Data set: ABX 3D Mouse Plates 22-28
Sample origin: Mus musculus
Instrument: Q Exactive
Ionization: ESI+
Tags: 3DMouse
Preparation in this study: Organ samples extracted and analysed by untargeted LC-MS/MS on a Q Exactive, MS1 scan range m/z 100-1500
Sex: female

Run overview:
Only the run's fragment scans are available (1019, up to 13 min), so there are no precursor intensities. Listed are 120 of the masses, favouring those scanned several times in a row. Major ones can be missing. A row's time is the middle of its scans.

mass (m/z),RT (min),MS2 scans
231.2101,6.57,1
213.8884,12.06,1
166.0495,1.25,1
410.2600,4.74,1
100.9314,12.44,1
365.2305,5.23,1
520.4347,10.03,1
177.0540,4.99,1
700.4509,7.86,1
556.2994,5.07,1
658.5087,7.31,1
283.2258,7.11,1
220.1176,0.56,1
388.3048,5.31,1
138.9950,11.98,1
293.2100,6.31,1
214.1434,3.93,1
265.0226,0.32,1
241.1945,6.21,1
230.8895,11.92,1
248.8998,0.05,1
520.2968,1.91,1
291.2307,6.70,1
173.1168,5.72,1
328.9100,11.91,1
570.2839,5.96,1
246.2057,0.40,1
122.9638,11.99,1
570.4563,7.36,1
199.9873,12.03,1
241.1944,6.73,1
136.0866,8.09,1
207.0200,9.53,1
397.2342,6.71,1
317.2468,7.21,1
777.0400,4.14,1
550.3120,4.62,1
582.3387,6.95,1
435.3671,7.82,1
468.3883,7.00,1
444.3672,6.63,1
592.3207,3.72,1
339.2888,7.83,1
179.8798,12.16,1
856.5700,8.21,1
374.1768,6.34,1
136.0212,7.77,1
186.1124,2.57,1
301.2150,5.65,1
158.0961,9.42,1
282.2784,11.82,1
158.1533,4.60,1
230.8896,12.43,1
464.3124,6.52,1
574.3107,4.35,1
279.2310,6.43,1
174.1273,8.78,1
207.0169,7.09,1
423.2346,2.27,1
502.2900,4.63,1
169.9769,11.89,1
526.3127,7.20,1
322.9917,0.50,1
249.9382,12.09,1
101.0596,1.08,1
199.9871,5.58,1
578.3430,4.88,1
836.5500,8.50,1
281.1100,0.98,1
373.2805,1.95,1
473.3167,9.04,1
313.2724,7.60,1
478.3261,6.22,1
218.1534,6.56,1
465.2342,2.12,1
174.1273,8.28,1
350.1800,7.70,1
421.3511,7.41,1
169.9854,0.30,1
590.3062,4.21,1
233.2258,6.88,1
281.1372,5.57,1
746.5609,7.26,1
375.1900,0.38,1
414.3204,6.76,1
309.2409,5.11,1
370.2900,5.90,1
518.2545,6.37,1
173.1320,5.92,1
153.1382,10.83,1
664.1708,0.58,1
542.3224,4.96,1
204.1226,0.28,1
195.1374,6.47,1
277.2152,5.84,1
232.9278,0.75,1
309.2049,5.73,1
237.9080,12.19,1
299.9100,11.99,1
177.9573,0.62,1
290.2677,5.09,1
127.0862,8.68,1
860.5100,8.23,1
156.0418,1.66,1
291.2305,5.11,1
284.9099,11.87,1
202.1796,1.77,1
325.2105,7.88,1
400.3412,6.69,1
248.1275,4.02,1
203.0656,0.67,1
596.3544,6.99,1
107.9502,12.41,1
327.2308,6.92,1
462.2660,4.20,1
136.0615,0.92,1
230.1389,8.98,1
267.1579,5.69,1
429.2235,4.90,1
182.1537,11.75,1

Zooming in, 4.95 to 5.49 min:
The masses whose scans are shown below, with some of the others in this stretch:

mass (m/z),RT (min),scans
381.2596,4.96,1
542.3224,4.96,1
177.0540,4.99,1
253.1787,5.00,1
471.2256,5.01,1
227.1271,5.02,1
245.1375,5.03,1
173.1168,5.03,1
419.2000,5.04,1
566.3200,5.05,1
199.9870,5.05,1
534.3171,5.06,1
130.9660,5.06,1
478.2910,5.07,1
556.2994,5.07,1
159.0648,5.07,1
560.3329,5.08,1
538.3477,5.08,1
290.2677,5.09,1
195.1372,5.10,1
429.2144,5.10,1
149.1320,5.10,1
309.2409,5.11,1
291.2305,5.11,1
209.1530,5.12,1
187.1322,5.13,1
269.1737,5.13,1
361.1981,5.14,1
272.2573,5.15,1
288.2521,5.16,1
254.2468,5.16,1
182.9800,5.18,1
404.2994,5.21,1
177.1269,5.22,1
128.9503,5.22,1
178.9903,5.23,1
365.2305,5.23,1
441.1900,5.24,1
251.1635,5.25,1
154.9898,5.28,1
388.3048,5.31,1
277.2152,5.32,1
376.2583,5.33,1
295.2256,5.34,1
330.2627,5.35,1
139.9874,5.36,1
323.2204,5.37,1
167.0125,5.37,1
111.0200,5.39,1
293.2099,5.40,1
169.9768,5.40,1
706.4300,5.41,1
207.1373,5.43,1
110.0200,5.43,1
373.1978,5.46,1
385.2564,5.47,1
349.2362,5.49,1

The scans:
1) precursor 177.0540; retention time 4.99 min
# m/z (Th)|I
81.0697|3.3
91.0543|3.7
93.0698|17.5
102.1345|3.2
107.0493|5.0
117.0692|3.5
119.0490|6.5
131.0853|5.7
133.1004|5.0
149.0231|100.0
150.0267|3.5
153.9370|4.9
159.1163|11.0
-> Tentatively Monoethyl phthalate, CCOC(=O)c1ccccc1C(=O)O (C10H10O4, [M+H-H2O]+).
Ranked candidates for C10H10O4 [M+H-H2O]+: Monoethyl phthalate, CCOC(=O)c1ccccc1C(=O)O (0.61) | not listed (0.39)
Assigned peaks: 93.0698 C7H9+ loss of C3O3 | 107.0493 C7H7O+ loss of C3H2O2 | 119.0490 C8H7O+ loss of C2H2O2 | 149.0231 C8H5O3+ loss of C2H4

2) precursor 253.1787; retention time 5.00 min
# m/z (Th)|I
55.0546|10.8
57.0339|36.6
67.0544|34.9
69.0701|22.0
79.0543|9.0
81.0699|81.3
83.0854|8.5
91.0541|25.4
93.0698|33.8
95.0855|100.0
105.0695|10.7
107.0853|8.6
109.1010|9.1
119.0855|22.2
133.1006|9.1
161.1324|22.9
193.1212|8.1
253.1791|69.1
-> Ion formula C15H25O3+; adduct and structure open.
Assigned peaks: 55.0546 C4H7+ | 57.0339 C3H5O+ | 67.0544 C5H7+ | 69.0701 C5H9+ | 79.0543 C6H7+ | 81.0699 C6H9+ | 83.0854 C6H11+ | 91.0541 C7H7+ | 93.0698 C7H9+ | 95.0855 C7H11+ | 105.0695 C8H9+ | 107.0853 C8H11+ | 109.1010 C8H13+ | 119.0855 C9H11+ | 133.1006 C10H13+ | 161.1324 C12H17+ loss of C3H8O3 | 193.1212 C12H17O2+ loss of C3H8O | 253.1791 precursor

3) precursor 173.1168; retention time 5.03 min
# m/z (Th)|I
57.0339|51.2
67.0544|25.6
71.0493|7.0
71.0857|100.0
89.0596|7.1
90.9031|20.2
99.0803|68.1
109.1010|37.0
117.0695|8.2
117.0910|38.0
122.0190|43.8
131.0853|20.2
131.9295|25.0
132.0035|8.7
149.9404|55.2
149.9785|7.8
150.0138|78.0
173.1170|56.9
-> Tentative composition C9H17O3+.
Ranked candidates for C9H18O4 [M+H-H2O]+: [(2R)-2,3-dihydroxypropyl] hexanoate, CCCCCC(=O)OCC(O)CO (0.27) | 3,3-dihydroxypropyl hexanoate, CCCCCC(=O)OCCC(O)O (0.17) | not listed (0.56)
Assigned peaks: 57.0339 C3H5O+ | 67.0544 C5H7+ | 71.0493 C4H7O+ | 71.0857 C5H11+ | 89.0596 C4H9O2+ loss of C5H8O | 99.0803 C6H11O+ loss of C3H6O2 | 109.1010 C8H13+ loss of CH2O2 + H2O | 117.0910 C6H13O2+ loss of C3H4O | 173.1170 precursor

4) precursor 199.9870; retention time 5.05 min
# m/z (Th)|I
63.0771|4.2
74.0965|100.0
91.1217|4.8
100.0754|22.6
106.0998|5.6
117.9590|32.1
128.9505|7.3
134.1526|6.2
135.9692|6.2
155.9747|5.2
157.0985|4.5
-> Reads as inorganic or metal-containing ion.

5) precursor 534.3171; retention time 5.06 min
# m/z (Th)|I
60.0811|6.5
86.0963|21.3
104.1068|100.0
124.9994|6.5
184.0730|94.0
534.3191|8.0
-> Likely the lipid PC 18:2 (C26H48NO8P, [M+H]+).
Assigned peaks: 60.0811 C3H10N+ | 86.0963 C5H12N+ | 104.1068 C5H14NO+ | 124.9994 C2H6O4P+ | 184.0730 C5H15NO4P+ | 534.3191 precursor

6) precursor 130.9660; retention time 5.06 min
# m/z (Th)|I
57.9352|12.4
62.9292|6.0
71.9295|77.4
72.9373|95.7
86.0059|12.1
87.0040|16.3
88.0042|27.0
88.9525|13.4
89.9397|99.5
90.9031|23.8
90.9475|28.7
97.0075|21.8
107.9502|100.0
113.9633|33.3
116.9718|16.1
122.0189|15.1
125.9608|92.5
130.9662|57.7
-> Probably not a sample metabolite as such: iron adduct ion, FeC2H5NO2+.

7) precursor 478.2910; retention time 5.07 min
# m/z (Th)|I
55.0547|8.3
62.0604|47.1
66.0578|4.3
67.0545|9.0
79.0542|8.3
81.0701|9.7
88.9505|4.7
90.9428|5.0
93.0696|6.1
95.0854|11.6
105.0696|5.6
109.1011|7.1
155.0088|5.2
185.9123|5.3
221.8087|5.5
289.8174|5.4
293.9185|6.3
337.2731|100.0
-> [M+H]+ of LPE 18:2, C23H44NO7P (rule-based lipid annotation).
Assigned peaks: 55.0547 C4H7+ | 62.0604 C2H8NO+ | 67.0545 C5H7+ | 79.0542 C6H7+ | 81.0701 C6H9+ | 93.0696 C7H9+ | 95.0854 C7H11+ | 105.0696 C8H9+ | 109.1011 C8H13+ | 337.2731 C21H37O3+

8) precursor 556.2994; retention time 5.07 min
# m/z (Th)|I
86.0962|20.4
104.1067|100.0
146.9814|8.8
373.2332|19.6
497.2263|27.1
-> Elutes with scan 5, and together they fit one molecule, C26H48NO8P, as [M+H]+ there and [M+Na]+ here. So this ion is probably C26H48NNaO8P+.
Ranked candidates for C26H48NO8P [M+Na]+: CCCCCc1oc(CCCCCCC(=O)OCC(O)COP(=O)([O-])OCC[N+](C)(C)C)c(C)c1C (in silico) (0.12) | CCCCCc1oc(CCCCCCC(=O)OC(CO)COP(=O)([O-])OCC[N+](C)(C)C)c(C)c1C (in silico) (0.05) | not listed (0.83)
Assigned peaks: 86.0962 C5H12N+ | 104.1067 C5H14NO+ | 146.9814 C2H5NaO4P+ | 497.2263 C23H39NaO8P+ loss of C3H9N

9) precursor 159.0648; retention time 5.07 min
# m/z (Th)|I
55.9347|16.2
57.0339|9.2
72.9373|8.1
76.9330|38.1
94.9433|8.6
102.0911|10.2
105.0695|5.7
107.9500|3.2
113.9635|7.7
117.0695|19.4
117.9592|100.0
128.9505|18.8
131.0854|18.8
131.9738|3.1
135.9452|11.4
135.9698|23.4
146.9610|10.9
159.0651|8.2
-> Tentative composition C7H11O4+. This scan alone may not settle the call. Much of the strong signal is not assigned to this ion.

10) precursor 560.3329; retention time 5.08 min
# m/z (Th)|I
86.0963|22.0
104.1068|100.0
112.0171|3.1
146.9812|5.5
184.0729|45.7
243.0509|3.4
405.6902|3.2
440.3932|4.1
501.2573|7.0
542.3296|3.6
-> Likely the lipid LPC 18:1;O (C26H52NO8P, [M+Na]+). This ion alone may not settle the call.
Assigned peaks: 86.0963 C5H12N+ | 104.1068 C5H14NO+ | 146.9812 C2H5NaO4P+ | 501.2573 C23H43NaO8P+ loss of C3H9N

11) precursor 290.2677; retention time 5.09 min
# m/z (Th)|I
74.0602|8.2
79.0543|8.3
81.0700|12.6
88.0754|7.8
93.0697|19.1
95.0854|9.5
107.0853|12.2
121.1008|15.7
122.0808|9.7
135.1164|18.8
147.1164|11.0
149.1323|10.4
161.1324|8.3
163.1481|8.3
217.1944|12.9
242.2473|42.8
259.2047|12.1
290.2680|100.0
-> Tentative composition C16H36NO3+. This scan alone may not settle the call.
Assigned peaks: 74.0602 C3H8NO+ | 79.0543 C6H7+ | 81.0700 C6H9+ | 88.0754 C4H10NO+ | 93.0697 C7H9+ | 95.0854 C7H11+ | 107.0853 C8H11+ | 121.1008 C9H13+ | 122.0808 C4H12NO3+ | 135.1164 C10H15+ | 147.1164 C11H15+ | 149.1323 C11H17+ | 242.2473 C15H32NO+ loss of CH4O2 | 290.2680 precursor

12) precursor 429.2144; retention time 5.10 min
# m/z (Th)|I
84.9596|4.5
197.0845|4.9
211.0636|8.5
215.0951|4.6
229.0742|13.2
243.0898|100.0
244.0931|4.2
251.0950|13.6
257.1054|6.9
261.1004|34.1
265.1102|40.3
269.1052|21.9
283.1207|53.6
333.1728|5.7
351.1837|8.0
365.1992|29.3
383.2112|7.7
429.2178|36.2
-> Tentative formulas, best first: C19H33N4O5S+, score 0.12. Mass differences fit CH2O2 + H2O to 365.1992.

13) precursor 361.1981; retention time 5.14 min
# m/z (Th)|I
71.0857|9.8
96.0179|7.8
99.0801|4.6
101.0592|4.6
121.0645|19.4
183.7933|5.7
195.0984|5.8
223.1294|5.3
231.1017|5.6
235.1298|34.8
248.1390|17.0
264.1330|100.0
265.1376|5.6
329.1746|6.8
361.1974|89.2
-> Low-mass fragments fit 121.0645 C8H9O+, 71.0857 C5H11+.

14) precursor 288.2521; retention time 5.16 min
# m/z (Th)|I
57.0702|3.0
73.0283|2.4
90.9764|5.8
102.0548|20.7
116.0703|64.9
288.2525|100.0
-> Likely 2-(dodecylamino)-3-hydroxybutanoic acid, CCCCCCCCCCCCNC(C(=O)O)C(C)O or a close isomer (C16H33NO3, [M+H]+). Class: Carboxylic acids and derivatives.
Ranked candidates for C16H33NO3 [M+H]+: 2-(dodecylamino)-3-hydroxybutanoic acid, CCCCCCCCCCCCNC(C(=O)O)C(C)O (0.35) | 3-[2-hydroxydodecyl(methyl)amino]propanoic acid, CCCCCCCCCCC(O)CN(C)CCC(=O)O (0.06) | not listed (0.59)
Assigned peaks: 57.0702 C4H9+ | 102.0548 C4H8NO2+ | 116.0703 C5H10NO2+ | 288.2525 precursor

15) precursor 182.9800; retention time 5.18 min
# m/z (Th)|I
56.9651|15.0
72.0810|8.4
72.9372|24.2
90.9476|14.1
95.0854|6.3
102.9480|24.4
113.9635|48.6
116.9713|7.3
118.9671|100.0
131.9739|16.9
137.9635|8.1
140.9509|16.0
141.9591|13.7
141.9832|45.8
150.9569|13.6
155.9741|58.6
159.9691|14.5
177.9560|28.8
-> Reads as inorganic or metal-containing ion.

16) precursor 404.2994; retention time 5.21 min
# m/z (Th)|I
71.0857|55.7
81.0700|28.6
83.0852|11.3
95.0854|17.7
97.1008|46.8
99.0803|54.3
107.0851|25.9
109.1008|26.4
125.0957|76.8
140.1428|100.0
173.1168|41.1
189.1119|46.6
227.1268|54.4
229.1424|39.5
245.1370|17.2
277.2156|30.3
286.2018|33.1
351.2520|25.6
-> Tentative composition C21H42NO6+.
Assigned peaks: 71.0857 C5H11+ | 81.0700 C6H9+ | 83.0852 C6H11+ | 95.0854 C7H11+ | 97.1008 C7H13+ | 99.0803 C6H11O+ | 107.0851 C8H11+ | 109.1008 C8H13+ | 125.0957 C8H13O+ | 140.1428 C9H18N+ | 173.1168 C9H17O3+ | 189.1119 C9H17O4+ | 229.1424 C12H21O4+ | 245.1370 C12H21O5+ | 277.2156 C18H29O2+ | 286.2018 C15H28NO4+ | 351.2520 C21H35O4+ loss of 2 H2O + NH3

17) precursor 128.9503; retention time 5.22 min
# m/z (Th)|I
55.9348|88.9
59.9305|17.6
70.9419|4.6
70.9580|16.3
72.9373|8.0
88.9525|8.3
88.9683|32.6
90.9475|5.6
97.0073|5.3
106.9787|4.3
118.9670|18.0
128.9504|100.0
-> Reads as inorganic or metal-containing ion.

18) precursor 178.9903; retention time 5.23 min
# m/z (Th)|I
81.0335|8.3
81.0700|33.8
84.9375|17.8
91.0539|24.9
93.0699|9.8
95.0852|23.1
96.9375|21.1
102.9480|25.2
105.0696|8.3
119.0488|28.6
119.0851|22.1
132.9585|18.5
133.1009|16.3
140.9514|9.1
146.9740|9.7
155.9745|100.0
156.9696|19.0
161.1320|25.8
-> Probably not a sample metabolite as such: iron adduct ion, FeC6H7N2O+. This scan alone may not settle the call.

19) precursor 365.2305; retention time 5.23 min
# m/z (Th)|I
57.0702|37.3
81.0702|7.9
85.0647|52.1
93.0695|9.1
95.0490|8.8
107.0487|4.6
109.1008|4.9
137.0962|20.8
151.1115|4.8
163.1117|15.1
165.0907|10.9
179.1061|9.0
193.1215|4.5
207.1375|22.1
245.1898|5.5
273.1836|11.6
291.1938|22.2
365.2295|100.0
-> Tentative composition C21H33O5+. This scan alone may not settle the call.
Assigned peaks: 57.0702 C4H9+ | 81.0702 C6H9+ | 85.0647 C5H9O+ | 93.0695 C7H9+ | 95.0490 C6H7O+ | 107.0487 C7H7O+ | 109.1008 C8H13+ | 137.0962 C9H13O+ | 151.1115 C10H15O+ | 163.1117 C11H15O+ | 165.0907 C10H13O2+ | 179.1061 C11H15O2+ | 193.1215 C12H17O2+ | 207.1375 C13H19O2+ | 245.1898 C17H25O+ | 273.1836 C18H25O2+ loss of C3H8O3 | 291.1938 C18H27O3+ loss of C3H6O2 | 365.2295 precursor

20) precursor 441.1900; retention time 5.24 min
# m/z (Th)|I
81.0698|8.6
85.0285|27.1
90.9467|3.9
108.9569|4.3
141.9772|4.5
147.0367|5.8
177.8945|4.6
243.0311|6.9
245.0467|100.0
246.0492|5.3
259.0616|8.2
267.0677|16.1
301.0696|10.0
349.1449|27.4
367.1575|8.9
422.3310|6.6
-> Low-mass fragments fit 85.0285 C4H5O2+, 81.0698 C6H9+.

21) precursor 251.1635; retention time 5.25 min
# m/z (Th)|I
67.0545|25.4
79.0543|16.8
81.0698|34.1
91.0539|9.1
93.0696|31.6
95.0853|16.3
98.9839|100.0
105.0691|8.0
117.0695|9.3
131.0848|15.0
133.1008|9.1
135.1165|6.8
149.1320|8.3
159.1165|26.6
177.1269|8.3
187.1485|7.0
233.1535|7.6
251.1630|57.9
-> Ion formula C15H23O3+; adduct and structure open.
Assigned peaks: 67.0545 C5H7+ | 79.0543 C6H7+ | 81.0698 C6H9+ | 91.0539 C7H7+ | 93.0696 C7H9+ | 95.0853 C7H11+ | 105.0691 C8H9+ | 117.0695 C9H9+ | 131.0848 C10H11+ | 133.1008 C10H13+ | 135.1165 C10H15+ | 149.1320 C11H17+ | 159.1165 C12H15+ loss of C3H8O3 | 177.1269 C12H17O+ loss of C3H6O2 | 187.1485 C14H19+ loss of CH2O2 + H2O | 233.1535 C15H21O2+ loss of H2O | 251.1630 precursor

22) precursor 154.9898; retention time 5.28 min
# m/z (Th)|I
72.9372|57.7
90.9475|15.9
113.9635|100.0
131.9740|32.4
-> Reads as inorganic or metal-containing ion.

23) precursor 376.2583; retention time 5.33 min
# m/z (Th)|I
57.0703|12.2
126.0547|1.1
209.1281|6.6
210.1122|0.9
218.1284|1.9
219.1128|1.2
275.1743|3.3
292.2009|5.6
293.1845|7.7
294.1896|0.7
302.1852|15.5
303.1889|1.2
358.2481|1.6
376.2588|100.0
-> Likely CC(C)(C)C(=O)Nc1cc(NC(=O)C(C)(C)C)cc(NC(=O)C(C)(C)C)c1 (C21H33N3O3, [M+H]+). Class: Benzene and substituted derivatives.
Ranked candidates for C21H33N3O3 [M+H]+: CC(C)(C)C(=O)Nc1cc(NC(=O)C(C)(C)C)cc(NC(=O)C(C)(C)C)c1 (0.76) | not listed (0.24)
Assigned peaks: 57.0703 C4H9+ | 126.0547 C6H8NO2+ | 209.1281 C11H17N2O2+ | 210.1122 C11H16NO3+ | 218.1284 C12H16N3O+ | 219.1128 C12H15N2O2+ | 275.1743 C16H23N2O2+ | 292.2009 C16H26N3O2+ loss of C5H8O | 293.1845 C16H25N2O3+ loss of C5H9N | 302.1852 C17H24N3O2+ loss of C4H10O | 358.2481 C21H32N3O2+ loss of H2O | 376.2588 precursor

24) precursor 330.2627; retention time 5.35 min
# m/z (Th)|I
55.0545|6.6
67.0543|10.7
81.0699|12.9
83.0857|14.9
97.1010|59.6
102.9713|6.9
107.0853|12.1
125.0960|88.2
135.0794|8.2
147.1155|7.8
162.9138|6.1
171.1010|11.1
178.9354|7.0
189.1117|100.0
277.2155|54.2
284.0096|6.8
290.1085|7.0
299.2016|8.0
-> Ion formula C18H36NO4+; adduct and structure open. Class: Fatty Acyls.
Assigned peaks: 55.0545 C4H7+ | 67.0543 C5H7+ | 81.0699 C6H9+ | 83.0857 C6H11+ | 97.1010 C7H13+ | 107.0853 C8H11+ | 125.0960 C8H13O+ | 135.0794 C9H11O+ | 171.1010 C9H15O3+ | 189.1117 C9H17O4+ | 277.2155 C18H29O2+ loss of 2 H2O + NH3

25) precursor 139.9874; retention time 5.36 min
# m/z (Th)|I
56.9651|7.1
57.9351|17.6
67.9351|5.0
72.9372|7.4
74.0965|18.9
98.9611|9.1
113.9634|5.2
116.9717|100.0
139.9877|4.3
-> Reads as inorganic or metal-containing ion.

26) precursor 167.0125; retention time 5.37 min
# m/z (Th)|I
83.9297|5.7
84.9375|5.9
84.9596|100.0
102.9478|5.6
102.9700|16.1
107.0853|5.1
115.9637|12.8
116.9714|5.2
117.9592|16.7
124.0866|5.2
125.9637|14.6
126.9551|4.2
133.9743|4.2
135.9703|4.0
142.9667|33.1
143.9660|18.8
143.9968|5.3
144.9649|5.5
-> Reads as inorganic or metal-containing ion.

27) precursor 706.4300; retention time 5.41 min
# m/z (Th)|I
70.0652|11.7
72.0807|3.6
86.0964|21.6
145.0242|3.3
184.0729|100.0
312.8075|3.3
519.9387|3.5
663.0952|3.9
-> Tentative formulas, best first: C42H60NO8+, score 0.31. Low-mass fragments fit 86.0964 C5H12N+, 70.0652 C4H8N+.

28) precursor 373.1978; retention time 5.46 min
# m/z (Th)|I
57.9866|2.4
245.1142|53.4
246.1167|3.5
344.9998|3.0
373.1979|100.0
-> Ion formula C20H30NaO5+; adduct and structure open.
Assigned peaks: 245.1142 C13H18NaO3+ | 373.1979 precursor

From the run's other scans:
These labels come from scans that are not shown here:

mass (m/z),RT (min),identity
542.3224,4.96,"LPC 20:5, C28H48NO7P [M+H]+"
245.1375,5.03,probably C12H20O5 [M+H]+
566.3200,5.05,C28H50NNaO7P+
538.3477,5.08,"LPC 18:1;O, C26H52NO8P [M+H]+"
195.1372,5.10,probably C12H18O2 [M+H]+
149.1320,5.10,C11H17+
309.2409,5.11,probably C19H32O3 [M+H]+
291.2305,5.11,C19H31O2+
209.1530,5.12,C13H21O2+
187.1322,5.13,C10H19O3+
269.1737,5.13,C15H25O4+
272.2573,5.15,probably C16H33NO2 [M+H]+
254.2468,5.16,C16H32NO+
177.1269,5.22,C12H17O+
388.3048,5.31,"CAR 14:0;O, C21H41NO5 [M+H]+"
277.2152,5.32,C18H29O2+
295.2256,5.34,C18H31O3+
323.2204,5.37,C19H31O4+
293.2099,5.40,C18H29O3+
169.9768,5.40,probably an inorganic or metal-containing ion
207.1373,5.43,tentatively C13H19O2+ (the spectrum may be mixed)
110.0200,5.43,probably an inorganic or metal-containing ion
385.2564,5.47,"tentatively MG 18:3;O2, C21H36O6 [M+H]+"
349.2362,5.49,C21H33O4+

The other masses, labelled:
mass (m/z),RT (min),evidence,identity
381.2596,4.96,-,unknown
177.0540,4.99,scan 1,"tentatively Monoethyl phthalate, C10H10O4 [M+H-H2O]+, usually a lab contaminant"
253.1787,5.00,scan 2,C15H25O3+
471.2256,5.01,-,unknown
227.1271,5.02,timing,probably [M+H-H2O]+ of the molecule that gives 245.1375 (C12H20O5)
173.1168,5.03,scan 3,tentatively C9H17O3+
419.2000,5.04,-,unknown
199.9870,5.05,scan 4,probably an inorganic or metal-containing ion
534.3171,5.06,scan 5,"likely PC 18:2, C26H48NO8P [M+H]+"
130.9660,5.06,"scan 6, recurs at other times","probably an iron adduct ion (perhaps background, or a peak's tail)"
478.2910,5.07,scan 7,"LPE 18:2, C23H44NO7P [M+H]+"
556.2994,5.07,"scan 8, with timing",probably [M+Na]+ of the molecule that gives 534.3171 (likely PC 18:2)
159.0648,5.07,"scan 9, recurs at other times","tentatively C7H11O4+ (the spectrum may be mixed) (perhaps background, or a peak's tail)"
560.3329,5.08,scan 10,"likely LPC 18:1;O, C26H52NO8P [M+Na]+"
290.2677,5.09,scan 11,tentatively C16H36NO3+
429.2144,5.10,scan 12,unknown
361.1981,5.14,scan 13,unknown
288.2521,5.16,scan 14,"likely 2-(dodecylamino)-3-hydroxybutanoic acid or an isomer, C16H33NO3 [M+H]+"
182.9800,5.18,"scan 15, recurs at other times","probably an inorganic or metal-containing ion (perhaps background, or a peak's tail)"
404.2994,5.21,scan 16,tentatively C21H42NO6+
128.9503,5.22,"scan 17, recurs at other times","probably an inorganic or metal-containing ion (perhaps background, or a peak's tail)"
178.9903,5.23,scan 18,probably an iron adduct ion
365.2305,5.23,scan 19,tentatively C21H33O5+
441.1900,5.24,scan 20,unknown
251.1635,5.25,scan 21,C15H23O3+
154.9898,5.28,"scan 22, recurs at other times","probably an inorganic or metal-containing ion (perhaps background, or a peak's tail)"
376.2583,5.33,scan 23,"likely CC(C)(C)C(=O)Nc1cc(NC(=O)C(C)(C)C)cc(NC(=O)C(C)(C)C)c1, C21H33N3O3 [M+H]+, usually a lab contaminant"
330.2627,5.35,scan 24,C18H36NO4+
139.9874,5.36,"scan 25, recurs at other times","probably an inorganic or metal-containing ion (perhaps background, or a peak's tail)"
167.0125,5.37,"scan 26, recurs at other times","probably an inorganic or metal-containing ion (perhaps background, or a peak's tail)"
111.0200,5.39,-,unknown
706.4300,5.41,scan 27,unknown
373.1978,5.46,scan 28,C20H30NaO5+

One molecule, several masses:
- At 5.03 min, 2 masses probably come from one molecule, C12H20O5: 245.1375 [M+H]+ and 227.1271 [M+H-H2O]+.
- At 5.06 min, 2 masses probably come from one molecule, likely PC 18:2 (C26H48NO8P): 534.3171 [M+H]+ and 556.2994 [M+Na]+.